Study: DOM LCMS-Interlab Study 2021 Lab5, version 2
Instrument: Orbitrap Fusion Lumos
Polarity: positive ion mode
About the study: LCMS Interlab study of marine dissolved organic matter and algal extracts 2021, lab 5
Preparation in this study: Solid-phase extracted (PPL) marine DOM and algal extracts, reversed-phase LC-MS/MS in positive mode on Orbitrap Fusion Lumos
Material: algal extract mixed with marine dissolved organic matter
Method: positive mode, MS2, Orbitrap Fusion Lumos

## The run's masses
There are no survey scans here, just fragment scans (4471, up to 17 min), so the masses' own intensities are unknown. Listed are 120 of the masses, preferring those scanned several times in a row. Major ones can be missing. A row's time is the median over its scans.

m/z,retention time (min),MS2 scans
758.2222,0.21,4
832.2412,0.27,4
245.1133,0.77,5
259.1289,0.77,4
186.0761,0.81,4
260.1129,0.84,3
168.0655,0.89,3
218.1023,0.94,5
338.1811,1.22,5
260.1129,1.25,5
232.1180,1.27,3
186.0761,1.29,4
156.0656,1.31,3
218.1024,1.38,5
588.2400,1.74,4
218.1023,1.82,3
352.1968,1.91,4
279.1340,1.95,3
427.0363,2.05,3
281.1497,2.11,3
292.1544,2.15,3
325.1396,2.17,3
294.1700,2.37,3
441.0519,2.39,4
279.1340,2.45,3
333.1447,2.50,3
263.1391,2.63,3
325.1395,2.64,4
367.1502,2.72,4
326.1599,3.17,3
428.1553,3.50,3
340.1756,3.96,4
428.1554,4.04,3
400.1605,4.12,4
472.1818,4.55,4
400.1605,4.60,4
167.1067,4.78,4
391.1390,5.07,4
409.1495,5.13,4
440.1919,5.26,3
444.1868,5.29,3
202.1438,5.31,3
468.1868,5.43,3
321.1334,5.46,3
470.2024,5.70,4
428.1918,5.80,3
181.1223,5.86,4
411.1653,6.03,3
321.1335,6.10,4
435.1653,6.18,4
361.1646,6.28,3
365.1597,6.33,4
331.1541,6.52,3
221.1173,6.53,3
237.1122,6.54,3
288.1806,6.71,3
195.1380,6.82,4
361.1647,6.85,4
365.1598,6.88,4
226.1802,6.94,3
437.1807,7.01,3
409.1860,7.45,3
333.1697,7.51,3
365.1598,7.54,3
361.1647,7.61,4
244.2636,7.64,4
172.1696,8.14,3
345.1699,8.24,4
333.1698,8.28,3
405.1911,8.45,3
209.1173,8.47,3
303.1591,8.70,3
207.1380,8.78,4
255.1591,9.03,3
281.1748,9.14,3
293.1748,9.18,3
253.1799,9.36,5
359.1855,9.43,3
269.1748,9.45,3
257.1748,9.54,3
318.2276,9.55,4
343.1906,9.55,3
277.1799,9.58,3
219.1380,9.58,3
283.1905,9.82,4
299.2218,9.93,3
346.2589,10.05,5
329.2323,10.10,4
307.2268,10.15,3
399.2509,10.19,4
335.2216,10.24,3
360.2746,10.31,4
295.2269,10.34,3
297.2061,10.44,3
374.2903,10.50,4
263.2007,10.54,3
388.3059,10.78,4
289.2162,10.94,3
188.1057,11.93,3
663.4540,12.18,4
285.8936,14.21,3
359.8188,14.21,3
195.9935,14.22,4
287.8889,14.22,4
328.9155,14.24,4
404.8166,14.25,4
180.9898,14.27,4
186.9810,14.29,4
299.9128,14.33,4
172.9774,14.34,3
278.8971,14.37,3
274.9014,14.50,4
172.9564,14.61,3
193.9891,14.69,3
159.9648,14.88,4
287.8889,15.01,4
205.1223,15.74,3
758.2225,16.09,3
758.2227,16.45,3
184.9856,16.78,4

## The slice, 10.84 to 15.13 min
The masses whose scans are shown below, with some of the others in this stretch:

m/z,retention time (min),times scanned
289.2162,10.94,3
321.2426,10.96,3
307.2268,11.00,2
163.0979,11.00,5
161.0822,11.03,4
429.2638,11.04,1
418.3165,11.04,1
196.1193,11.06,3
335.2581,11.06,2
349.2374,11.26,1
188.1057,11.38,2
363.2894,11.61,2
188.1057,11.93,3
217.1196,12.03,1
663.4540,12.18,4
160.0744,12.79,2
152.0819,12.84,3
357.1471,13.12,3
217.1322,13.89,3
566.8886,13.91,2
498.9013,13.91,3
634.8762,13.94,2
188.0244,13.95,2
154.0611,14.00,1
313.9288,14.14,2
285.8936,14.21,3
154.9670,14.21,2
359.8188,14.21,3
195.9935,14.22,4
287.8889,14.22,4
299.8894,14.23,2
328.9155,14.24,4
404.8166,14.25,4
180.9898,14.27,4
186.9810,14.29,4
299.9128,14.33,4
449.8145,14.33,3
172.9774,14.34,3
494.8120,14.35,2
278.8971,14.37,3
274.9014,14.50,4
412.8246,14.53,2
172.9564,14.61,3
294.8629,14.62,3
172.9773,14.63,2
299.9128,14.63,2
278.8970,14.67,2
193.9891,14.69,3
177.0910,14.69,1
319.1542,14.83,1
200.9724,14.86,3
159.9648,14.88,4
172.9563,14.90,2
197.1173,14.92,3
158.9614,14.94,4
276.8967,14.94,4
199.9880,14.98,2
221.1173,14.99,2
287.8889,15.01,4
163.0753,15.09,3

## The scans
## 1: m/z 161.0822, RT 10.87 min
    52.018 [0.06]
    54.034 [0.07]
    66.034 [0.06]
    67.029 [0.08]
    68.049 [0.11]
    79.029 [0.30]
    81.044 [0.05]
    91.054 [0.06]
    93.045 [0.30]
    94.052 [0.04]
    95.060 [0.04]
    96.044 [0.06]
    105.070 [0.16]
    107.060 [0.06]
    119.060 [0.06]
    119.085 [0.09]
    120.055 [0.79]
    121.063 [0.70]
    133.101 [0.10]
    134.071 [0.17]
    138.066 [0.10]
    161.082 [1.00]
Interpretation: Composition C8H9N4+; not identified further. Confidence 1.00.
Peaks: 52.018 = C3H2N+; 54.034 = C3H4N+; 66.034 = C4H4N+ (loss of C4H5N3); 67.029 = C3H3N2+ (loss of C5H6N2); 68.049 = C4H6N+ (loss of C4H3N3); 79.029 = C4H3N2+ (loss of C4H6N2); 81.044 = C4H5N2+ (loss of C4H4N2); 93.045 = C5H5N2+ (loss of C3H4N2); 95.060 = C5H7N2+ (loss of C3H2N2); 107.060 = C6H7N2+ (loss of C2H2N2); 119.060 = C7H7N2+ (loss of CH2N2); 120.055 = C6H6N3+ (loss of C2H3N); 121.063 = C6H7N3+•; 134.071 = C7H8N3+ (loss of HCN); 161.082 = C8H9N4+ precursor

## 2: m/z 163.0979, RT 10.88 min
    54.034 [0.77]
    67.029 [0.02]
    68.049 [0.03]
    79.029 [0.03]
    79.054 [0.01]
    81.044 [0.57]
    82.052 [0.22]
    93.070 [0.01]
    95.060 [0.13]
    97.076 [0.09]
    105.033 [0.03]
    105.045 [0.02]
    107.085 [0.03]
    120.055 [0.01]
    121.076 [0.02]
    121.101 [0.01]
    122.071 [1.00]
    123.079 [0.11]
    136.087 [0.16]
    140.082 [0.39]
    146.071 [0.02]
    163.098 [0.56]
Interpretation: Composition C8H11N4+; not identified further. Confidence 1.00.
Peaks: 54.034 = C3H4N+; 81.044 = C4H5N2+ (loss of C4H6N2); 95.060 = C5H7N2+ (loss of C3H4N2); 97.076 = C5H9N2+ (loss of C3H2N2); 122.071 = C6H8N3+ (loss of C2H3N); 123.079 = C6H9N3+•; 136.087 = C7H10N3+ (loss of HCN); 163.098 = C8H11N4+ precursor

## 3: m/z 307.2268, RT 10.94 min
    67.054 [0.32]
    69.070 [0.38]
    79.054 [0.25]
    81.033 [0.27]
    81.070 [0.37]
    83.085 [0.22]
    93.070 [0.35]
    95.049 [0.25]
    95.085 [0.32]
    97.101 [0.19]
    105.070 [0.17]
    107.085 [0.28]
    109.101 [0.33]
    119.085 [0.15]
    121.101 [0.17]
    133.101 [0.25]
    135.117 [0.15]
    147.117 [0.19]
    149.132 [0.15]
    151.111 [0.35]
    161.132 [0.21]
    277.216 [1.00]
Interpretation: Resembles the [M+H]+ spectrum of FA 18:3;O (m/z 295.2268); the precursor differs by +C. (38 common, 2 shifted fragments) Formula C19H30O3, [M+H]+. Treat the relationship as a lead only.
Peaks: 67.054 = C5H7+; 69.070 = C5H9+; 79.054 = C6H7+; 81.033 = C5H5O+; 81.070 = C6H9+; 83.085 = C6H11+; 93.070 = C7H9+; 95.049 = C6H7O+; 95.085 = C7H11+; 97.101 = C7H13+; 105.070 = C8H9+; 107.085 = C8H11+; 109.101 = C8H13+; 119.085 = C9H11+; 121.101 = C9H13+; 133.101 = C10H13+; 135.117 = C10H15+; 147.117 = C11H15+; 149.132 = C11H17+; 151.111 = C10H15O+; 161.132 = C12H17+; 277.216 = C18H29O2+ (loss of CH2O)

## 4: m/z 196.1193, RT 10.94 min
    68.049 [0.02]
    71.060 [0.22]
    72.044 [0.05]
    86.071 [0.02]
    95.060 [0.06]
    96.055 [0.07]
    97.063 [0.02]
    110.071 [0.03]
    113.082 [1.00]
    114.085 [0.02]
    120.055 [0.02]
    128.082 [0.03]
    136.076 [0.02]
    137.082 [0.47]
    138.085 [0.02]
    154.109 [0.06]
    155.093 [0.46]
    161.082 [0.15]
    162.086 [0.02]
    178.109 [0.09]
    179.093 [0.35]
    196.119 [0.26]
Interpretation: Composition C8H14N5O+; not identified further. Confidence 0.99.
Peaks: 71.060 = C3H7N2+; 72.044 = C3H6NO+; 95.060 = C5H7N2+; 96.055 = C4H6N3+; 113.082 = C4H9N4+ (loss of C4H5NO); 137.082 = C6H9N4+ (loss of C2H5NO); 154.109 = C6H12N5+ (loss of C2H2O); 155.093 = C6H11N4O+ (loss of C2H3N); 161.082 = C8H9N4+ (loss of H2O + NH3); 178.109 = C8H12N5+ (loss of H2O); 179.093 = C8H11N4O+ (loss of NH3); 196.119 = C8H14N5O+ precursor

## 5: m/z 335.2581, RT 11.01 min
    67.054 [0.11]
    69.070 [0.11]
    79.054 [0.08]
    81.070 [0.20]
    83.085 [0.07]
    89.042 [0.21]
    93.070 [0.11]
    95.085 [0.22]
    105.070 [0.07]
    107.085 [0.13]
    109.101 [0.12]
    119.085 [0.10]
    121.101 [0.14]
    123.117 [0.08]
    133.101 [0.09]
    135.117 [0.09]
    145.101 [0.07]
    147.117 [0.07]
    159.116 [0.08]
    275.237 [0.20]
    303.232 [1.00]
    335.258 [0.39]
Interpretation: Composition C21H35O3+; not identified further. Confidence 1.00.
Peaks: 67.054 = C5H7+; 69.070 = C5H9+; 79.054 = C6H7+; 81.070 = C6H9+; 83.085 = C6H11+; 93.070 = C7H9+; 95.085 = C7H11+; 105.070 = C8H9+; 107.085 = C8H11+; 109.101 = C8H13+; 119.085 = C9H11+; 121.101 = C9H13+; 123.117 = C9H15+; 133.101 = C10H13+; 135.117 = C10H15+; 145.101 = C11H13+; 147.117 = C11H15+; 159.116 = C12H15+; 275.237 = C19H31O+ (loss of C2H4O2); 303.232 = C20H31O2+ (loss of CH4O); 335.258 = C21H35O3+ precursor

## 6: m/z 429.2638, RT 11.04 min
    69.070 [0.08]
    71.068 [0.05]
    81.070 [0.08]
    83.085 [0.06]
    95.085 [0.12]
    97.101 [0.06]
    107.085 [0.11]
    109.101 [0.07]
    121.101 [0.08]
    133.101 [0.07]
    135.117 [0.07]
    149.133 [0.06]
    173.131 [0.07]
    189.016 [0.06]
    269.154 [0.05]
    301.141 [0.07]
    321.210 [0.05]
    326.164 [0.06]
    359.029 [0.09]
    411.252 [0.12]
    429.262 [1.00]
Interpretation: Tentative composition C26H37O5+. Confidence 0.76.
Peaks: 69.070 = C5H9+; 81.070 = C6H9+; 83.085 = C6H11+; 95.085 = C7H11+; 97.101 = C7H13+; 107.085 = C8H11+; 109.101 = C8H13+; 121.101 = C9H13+; 133.101 = C10H13+; 135.117 = C10H15+; 149.133 = C11H17+; 173.131 = C13H17+; 269.154 = C18H21O2+; 411.252 = C26H35O4+ (loss of H2O); 429.262 = C26H37O5+ precursor

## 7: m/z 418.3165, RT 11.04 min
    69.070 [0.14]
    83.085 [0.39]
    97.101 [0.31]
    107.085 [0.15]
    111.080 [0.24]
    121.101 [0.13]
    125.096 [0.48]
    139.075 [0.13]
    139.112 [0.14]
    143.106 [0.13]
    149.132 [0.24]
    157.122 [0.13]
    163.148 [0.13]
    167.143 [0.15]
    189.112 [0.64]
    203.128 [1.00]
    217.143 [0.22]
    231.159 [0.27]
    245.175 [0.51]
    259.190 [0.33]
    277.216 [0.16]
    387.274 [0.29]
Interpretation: Likely formula C22H40O6 ([M+NH4]+, ion C22H44NO6+). Confidence 0.87.
Peaks: 69.070 = C5H9+; 83.085 = C6H11+; 97.101 = C7H13+; 107.085 = C8H11+; 111.080 = C7H11O+; 121.101 = C9H13+; 125.096 = C8H13O+; 139.075 = C8H11O2+; 139.112 = C9H15O+; 143.106 = C8H15O2+; 149.132 = C11H17+; 157.122 = C9H17O2+; 163.148 = C12H19+; 167.143 = C11H19O+; 189.112 = C9H17O4+; 203.128 = C10H19O4+; 217.143 = C11H21O4+; 231.159 = C12H23O4+; 245.175 = C13H25O4+; 259.190 = C14H27O4+; 387.274 = C21H39O6+ (loss of CH5N)

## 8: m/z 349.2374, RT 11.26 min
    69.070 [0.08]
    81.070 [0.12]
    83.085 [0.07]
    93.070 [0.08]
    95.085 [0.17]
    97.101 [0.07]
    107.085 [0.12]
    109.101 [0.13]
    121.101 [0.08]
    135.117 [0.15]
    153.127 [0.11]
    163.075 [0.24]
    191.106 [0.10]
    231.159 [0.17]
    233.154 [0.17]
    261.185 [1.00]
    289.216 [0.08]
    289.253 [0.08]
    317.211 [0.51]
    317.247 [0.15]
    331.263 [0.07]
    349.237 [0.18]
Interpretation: Likely formula C21H32O4 ([M+H]+, ion C21H33O4+). Confidence 0.88.
Peaks: 69.070 = C5H9+; 81.070 = C6H9+; 83.085 = C6H11+; 93.070 = C7H9+; 95.085 = C7H11+; 97.101 = C7H13+; 107.085 = C8H11+; 109.101 = C8H13+; 121.101 = C9H13+; 135.117 = C10H15+; 153.127 = C10H17O+; 163.075 = C10H11O2+; 191.106 = C12H15O2+; 231.159 = C12H23O4+; 233.154 = C15H21O2+; 261.185 = C17H25O2+ (loss of C4H8O2); 289.216 = C19H29O2+ (loss of C2H4O2); 317.211 = C20H29O3+ (loss of CH4O); 349.237 = C21H33O4+ precursor

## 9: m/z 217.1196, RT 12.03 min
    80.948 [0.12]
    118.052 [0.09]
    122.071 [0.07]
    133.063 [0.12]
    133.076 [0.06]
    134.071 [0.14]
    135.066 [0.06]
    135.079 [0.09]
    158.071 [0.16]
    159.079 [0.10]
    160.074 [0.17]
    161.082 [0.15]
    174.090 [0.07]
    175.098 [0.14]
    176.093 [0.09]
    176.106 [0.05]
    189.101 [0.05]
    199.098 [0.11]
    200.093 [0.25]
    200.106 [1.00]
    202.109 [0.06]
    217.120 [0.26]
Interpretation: Composition C10H13N6+; not identified further. Another ion of the same compound would help confirm this. Confidence 0.90.
Peaks: 122.071 = C6H8N3+ (loss of C4H5N3); 133.063 = C7H7N3+•; 133.076 = C8H9N2+ (loss of C2H4N4); 134.071 = C7H8N3+ (loss of C3H5N3); 135.066 = C6H7N4+ (loss of C4H6N2); 158.071 = C9H8N3+ (loss of CH5N3); 159.079 = C9H9N3+•; 160.074 = C8H8N4+•; 161.082 = C8H9N4+ (loss of C2H4N2); 175.098 = C9H11N4+ (loss of CH2N2); 176.093 = C8H10N5+ (loss of C2H3N); 200.093 = C10H10N5+ (loss of NH3); 217.120 = C10H13N6+ precursor

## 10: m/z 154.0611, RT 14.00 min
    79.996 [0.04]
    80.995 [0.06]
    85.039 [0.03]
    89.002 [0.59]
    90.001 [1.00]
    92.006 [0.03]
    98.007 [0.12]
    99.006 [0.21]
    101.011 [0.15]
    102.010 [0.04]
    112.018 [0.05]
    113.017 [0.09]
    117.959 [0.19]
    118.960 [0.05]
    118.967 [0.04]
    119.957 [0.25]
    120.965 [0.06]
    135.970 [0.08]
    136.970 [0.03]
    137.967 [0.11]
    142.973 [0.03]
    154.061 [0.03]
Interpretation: Composition C6H8N3O2+; not identified further. A better scan would help confirm this. Much of the strong signal is not assigned to this ion.

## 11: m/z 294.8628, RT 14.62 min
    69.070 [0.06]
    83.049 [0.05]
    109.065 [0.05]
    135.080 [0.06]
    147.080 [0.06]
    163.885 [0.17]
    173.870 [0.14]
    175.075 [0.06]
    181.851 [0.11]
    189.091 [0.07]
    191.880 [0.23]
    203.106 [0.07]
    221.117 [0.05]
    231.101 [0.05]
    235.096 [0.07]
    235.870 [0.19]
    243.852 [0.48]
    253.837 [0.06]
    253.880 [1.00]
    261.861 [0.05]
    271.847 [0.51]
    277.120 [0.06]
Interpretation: Reads as inorganic or metal-containing ion. Confidence 0.80.

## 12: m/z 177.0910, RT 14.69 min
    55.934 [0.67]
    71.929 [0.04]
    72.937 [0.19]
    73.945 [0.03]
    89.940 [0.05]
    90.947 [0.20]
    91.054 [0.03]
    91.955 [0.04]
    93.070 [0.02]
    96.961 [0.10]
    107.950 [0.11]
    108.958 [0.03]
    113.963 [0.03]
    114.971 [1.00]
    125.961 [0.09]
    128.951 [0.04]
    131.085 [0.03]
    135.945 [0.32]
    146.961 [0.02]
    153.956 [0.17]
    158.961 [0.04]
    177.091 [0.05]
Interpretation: Composition C11H13O2+; not identified further. Another ion of the same compound would help confirm this. Much of the strong signal is not assigned to this ion.

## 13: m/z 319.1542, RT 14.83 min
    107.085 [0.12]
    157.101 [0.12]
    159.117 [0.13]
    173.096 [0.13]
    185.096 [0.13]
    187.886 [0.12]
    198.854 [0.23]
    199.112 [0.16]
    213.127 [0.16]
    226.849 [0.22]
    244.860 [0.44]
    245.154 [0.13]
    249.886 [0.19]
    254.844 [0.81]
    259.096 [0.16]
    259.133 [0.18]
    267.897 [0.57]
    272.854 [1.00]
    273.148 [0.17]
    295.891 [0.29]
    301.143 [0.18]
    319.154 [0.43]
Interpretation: Tentative composition C18H23O5+. Much of the strong signal is not assigned to this ion.

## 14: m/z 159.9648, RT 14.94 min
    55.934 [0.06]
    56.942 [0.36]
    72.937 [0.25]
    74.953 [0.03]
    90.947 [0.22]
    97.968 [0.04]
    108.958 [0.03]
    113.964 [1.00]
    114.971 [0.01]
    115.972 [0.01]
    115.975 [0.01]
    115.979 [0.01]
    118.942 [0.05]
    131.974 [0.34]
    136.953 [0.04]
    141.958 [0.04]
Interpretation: Reads as inorganic or metal-containing ion. Confidence 0.80.

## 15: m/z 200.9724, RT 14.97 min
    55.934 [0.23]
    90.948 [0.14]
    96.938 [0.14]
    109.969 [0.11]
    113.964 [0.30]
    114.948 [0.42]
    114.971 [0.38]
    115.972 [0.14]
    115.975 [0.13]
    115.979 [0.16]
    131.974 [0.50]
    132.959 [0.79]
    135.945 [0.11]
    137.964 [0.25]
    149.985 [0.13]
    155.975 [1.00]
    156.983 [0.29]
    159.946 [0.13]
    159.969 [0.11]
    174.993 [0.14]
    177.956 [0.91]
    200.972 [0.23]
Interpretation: Reads as inorganic or metal-containing ion. Confidence 0.80.

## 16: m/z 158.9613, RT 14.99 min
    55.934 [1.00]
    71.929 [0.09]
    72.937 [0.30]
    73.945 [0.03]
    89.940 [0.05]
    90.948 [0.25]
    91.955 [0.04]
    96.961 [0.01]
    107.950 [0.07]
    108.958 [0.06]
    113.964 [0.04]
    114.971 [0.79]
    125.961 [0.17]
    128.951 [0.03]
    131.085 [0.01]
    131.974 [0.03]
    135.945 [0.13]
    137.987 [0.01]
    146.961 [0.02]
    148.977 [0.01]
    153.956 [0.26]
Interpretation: Reads as salt cluster ion. Confidence 0.80.

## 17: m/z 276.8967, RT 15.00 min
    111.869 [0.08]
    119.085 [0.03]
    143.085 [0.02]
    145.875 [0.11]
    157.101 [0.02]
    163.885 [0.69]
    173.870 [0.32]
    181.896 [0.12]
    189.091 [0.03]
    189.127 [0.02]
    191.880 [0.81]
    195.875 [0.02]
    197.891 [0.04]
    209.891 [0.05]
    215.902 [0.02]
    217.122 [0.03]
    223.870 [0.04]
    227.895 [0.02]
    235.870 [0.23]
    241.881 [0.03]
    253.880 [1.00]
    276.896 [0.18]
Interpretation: Reads as inorganic or metal-containing ion. Confidence 0.80.

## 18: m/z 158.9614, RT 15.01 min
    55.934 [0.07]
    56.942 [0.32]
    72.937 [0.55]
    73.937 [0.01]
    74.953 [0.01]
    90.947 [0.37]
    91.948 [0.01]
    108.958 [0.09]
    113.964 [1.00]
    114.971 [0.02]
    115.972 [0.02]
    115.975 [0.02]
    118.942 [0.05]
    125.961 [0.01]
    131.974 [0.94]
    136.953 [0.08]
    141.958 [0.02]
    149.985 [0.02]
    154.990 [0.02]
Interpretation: Reads as salt cluster ion. Confidence 0.80.

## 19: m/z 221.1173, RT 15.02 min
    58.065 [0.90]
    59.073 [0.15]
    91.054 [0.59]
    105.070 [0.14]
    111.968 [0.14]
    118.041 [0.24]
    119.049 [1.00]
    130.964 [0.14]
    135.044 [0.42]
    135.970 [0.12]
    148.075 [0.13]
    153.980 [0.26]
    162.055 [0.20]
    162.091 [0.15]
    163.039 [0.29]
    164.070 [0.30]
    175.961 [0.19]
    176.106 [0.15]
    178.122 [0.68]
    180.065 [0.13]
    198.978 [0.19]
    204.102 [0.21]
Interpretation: Tentative composition C13H17O3+. Much of the strong signal is not assigned to this ion.

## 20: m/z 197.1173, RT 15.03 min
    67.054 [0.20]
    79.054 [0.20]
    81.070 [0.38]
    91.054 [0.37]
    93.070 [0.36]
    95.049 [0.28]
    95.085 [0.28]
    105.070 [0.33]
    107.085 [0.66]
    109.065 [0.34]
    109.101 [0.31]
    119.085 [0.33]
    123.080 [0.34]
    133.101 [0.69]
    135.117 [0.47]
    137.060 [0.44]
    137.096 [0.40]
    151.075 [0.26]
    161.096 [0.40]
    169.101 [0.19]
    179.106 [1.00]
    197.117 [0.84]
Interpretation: [M+H]+ of C11H16O3; best candidate, uncertain: Loliolide, CC1(C)CC(O)CC2(C)OC(=O)C=C12. Confidence 0.65.
Chance of each structure for C11H16O3 [M+H]+: 0.65 Loliolide, CC1(C)CC(O)CC2(C)OC(=O)C=C12; 0.35 not listed
Peaks: 67.054 = C5H7+; 79.054 = C6H7+; 81.070 = C6H9+; 91.054 = C7H7+; 93.070 = C7H9+; 95.049 = C6H7O+; 95.085 = C7H11+; 105.070 = C8H9+ (loss of C3H8O3); 107.085 = C8H11+ (loss of C3H6O3); 109.065 = C7H9O+ (loss of C4H8O2); 109.101 = C8H13+ (loss of C3H4O3); 119.085 = C9H11+ (loss of C2H6O3); 123.080 = C8H11O+ (loss of C3H6O2); 133.101 = C10H13+ (loss of CH2O2 + H2O); 135.117 = C10H15+ (loss of CH2O3); 137.060 = C8H9O2+ (loss of C3H8O); 137.096 = C9H13O+ (loss of C2H4O2); 151.075 = C9H11O2+ (loss of C2H6O); 161.096 = C11H13O+ (loss of 2 H2O); 179.106 = C11H15O2+ (loss of H2O); 197.117 = C11H17O3+ precursor

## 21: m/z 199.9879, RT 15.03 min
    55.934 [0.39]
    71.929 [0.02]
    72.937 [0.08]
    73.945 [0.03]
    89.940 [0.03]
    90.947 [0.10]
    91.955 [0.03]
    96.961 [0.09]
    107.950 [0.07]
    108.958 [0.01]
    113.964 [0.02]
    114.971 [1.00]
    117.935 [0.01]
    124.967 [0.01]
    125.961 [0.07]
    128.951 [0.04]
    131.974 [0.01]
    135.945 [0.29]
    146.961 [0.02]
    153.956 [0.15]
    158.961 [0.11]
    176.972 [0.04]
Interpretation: Reads as inorganic or metal-containing ion. Confidence 0.80.

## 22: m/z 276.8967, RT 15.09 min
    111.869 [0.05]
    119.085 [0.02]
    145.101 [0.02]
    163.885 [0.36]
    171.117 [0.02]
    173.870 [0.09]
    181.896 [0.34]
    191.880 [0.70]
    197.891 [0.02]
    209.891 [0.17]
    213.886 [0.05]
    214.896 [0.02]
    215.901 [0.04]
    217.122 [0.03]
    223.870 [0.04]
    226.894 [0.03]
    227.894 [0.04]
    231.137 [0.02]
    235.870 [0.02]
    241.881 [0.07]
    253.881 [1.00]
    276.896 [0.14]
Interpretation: Reads as inorganic or metal-containing ion. Confidence 0.80.

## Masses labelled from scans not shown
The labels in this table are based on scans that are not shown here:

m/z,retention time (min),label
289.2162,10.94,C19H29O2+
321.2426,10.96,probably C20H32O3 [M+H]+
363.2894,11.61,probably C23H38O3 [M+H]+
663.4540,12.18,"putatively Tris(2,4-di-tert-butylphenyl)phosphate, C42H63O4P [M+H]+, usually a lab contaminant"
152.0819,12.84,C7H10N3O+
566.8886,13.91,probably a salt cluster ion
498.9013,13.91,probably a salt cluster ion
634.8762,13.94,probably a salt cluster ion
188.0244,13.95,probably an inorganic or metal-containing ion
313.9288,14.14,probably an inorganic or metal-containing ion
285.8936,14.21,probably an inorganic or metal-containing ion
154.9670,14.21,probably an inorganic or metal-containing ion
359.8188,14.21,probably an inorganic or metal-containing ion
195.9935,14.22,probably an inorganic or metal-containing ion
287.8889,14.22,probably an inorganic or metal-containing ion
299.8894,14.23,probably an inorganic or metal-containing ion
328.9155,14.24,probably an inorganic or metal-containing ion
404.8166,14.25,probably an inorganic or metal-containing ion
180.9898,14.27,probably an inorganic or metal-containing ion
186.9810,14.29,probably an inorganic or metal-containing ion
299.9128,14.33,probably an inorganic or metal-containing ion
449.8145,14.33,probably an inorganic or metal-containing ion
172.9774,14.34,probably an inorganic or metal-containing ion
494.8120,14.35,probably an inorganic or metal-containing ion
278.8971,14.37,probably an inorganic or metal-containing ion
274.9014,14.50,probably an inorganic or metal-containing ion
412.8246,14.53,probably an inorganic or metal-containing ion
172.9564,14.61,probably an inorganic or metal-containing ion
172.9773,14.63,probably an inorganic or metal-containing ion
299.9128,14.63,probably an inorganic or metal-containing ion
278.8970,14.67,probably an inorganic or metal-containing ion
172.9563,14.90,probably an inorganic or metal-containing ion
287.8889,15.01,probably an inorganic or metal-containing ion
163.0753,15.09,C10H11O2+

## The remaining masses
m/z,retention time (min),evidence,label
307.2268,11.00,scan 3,probably C19H30O3 [M+H]+
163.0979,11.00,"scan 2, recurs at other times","C8H11N4+ (perhaps background, or a peak's tail)"
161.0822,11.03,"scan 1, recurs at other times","C8H9N4+ (perhaps background, or a peak's tail)"
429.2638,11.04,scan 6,tentatively C26H37O5+
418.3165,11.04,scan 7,probably C22H40O6 [M+NH4]+
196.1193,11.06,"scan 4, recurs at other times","C8H14N5O+ (perhaps background, or a peak's tail)"
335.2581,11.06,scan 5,C21H35O3+
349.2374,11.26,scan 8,probably C21H32O4 [M+H]+
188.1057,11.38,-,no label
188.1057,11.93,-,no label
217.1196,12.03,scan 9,probably C10H13N6+
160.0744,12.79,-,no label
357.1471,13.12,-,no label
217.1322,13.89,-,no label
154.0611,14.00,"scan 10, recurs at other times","probably C6H8N3O2+ (the spectrum may be mixed) (perhaps background, or a peak's tail)"
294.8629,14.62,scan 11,probably an inorganic or metal-containing ion
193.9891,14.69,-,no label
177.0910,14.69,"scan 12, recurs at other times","probably C11H13O2+ (the spectrum may be mixed) (perhaps background, or a peak's tail)"
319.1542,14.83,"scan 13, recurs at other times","tentatively C18H23O5+ (the spectrum may be mixed) (perhaps background, or a peak's tail)"
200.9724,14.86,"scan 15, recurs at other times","probably an inorganic or metal-containing ion (perhaps background, or a peak's tail)"
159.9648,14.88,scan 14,probably an inorganic or metal-containing ion
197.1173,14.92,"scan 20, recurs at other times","tentatively Loliolide, C11H16O3 [M+H]+ (perhaps background, or a peak's tail)"
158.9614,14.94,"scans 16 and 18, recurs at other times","probably a salt cluster ion (perhaps background, or a peak's tail)"
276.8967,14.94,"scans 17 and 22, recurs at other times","probably an inorganic or metal-containing ion (perhaps background, or a peak's tail)"
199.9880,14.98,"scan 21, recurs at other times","probably an inorganic or metal-containing ion (perhaps background, or a peak's tail)"
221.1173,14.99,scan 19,tentatively C13H17O3+ (the spectrum may be mixed)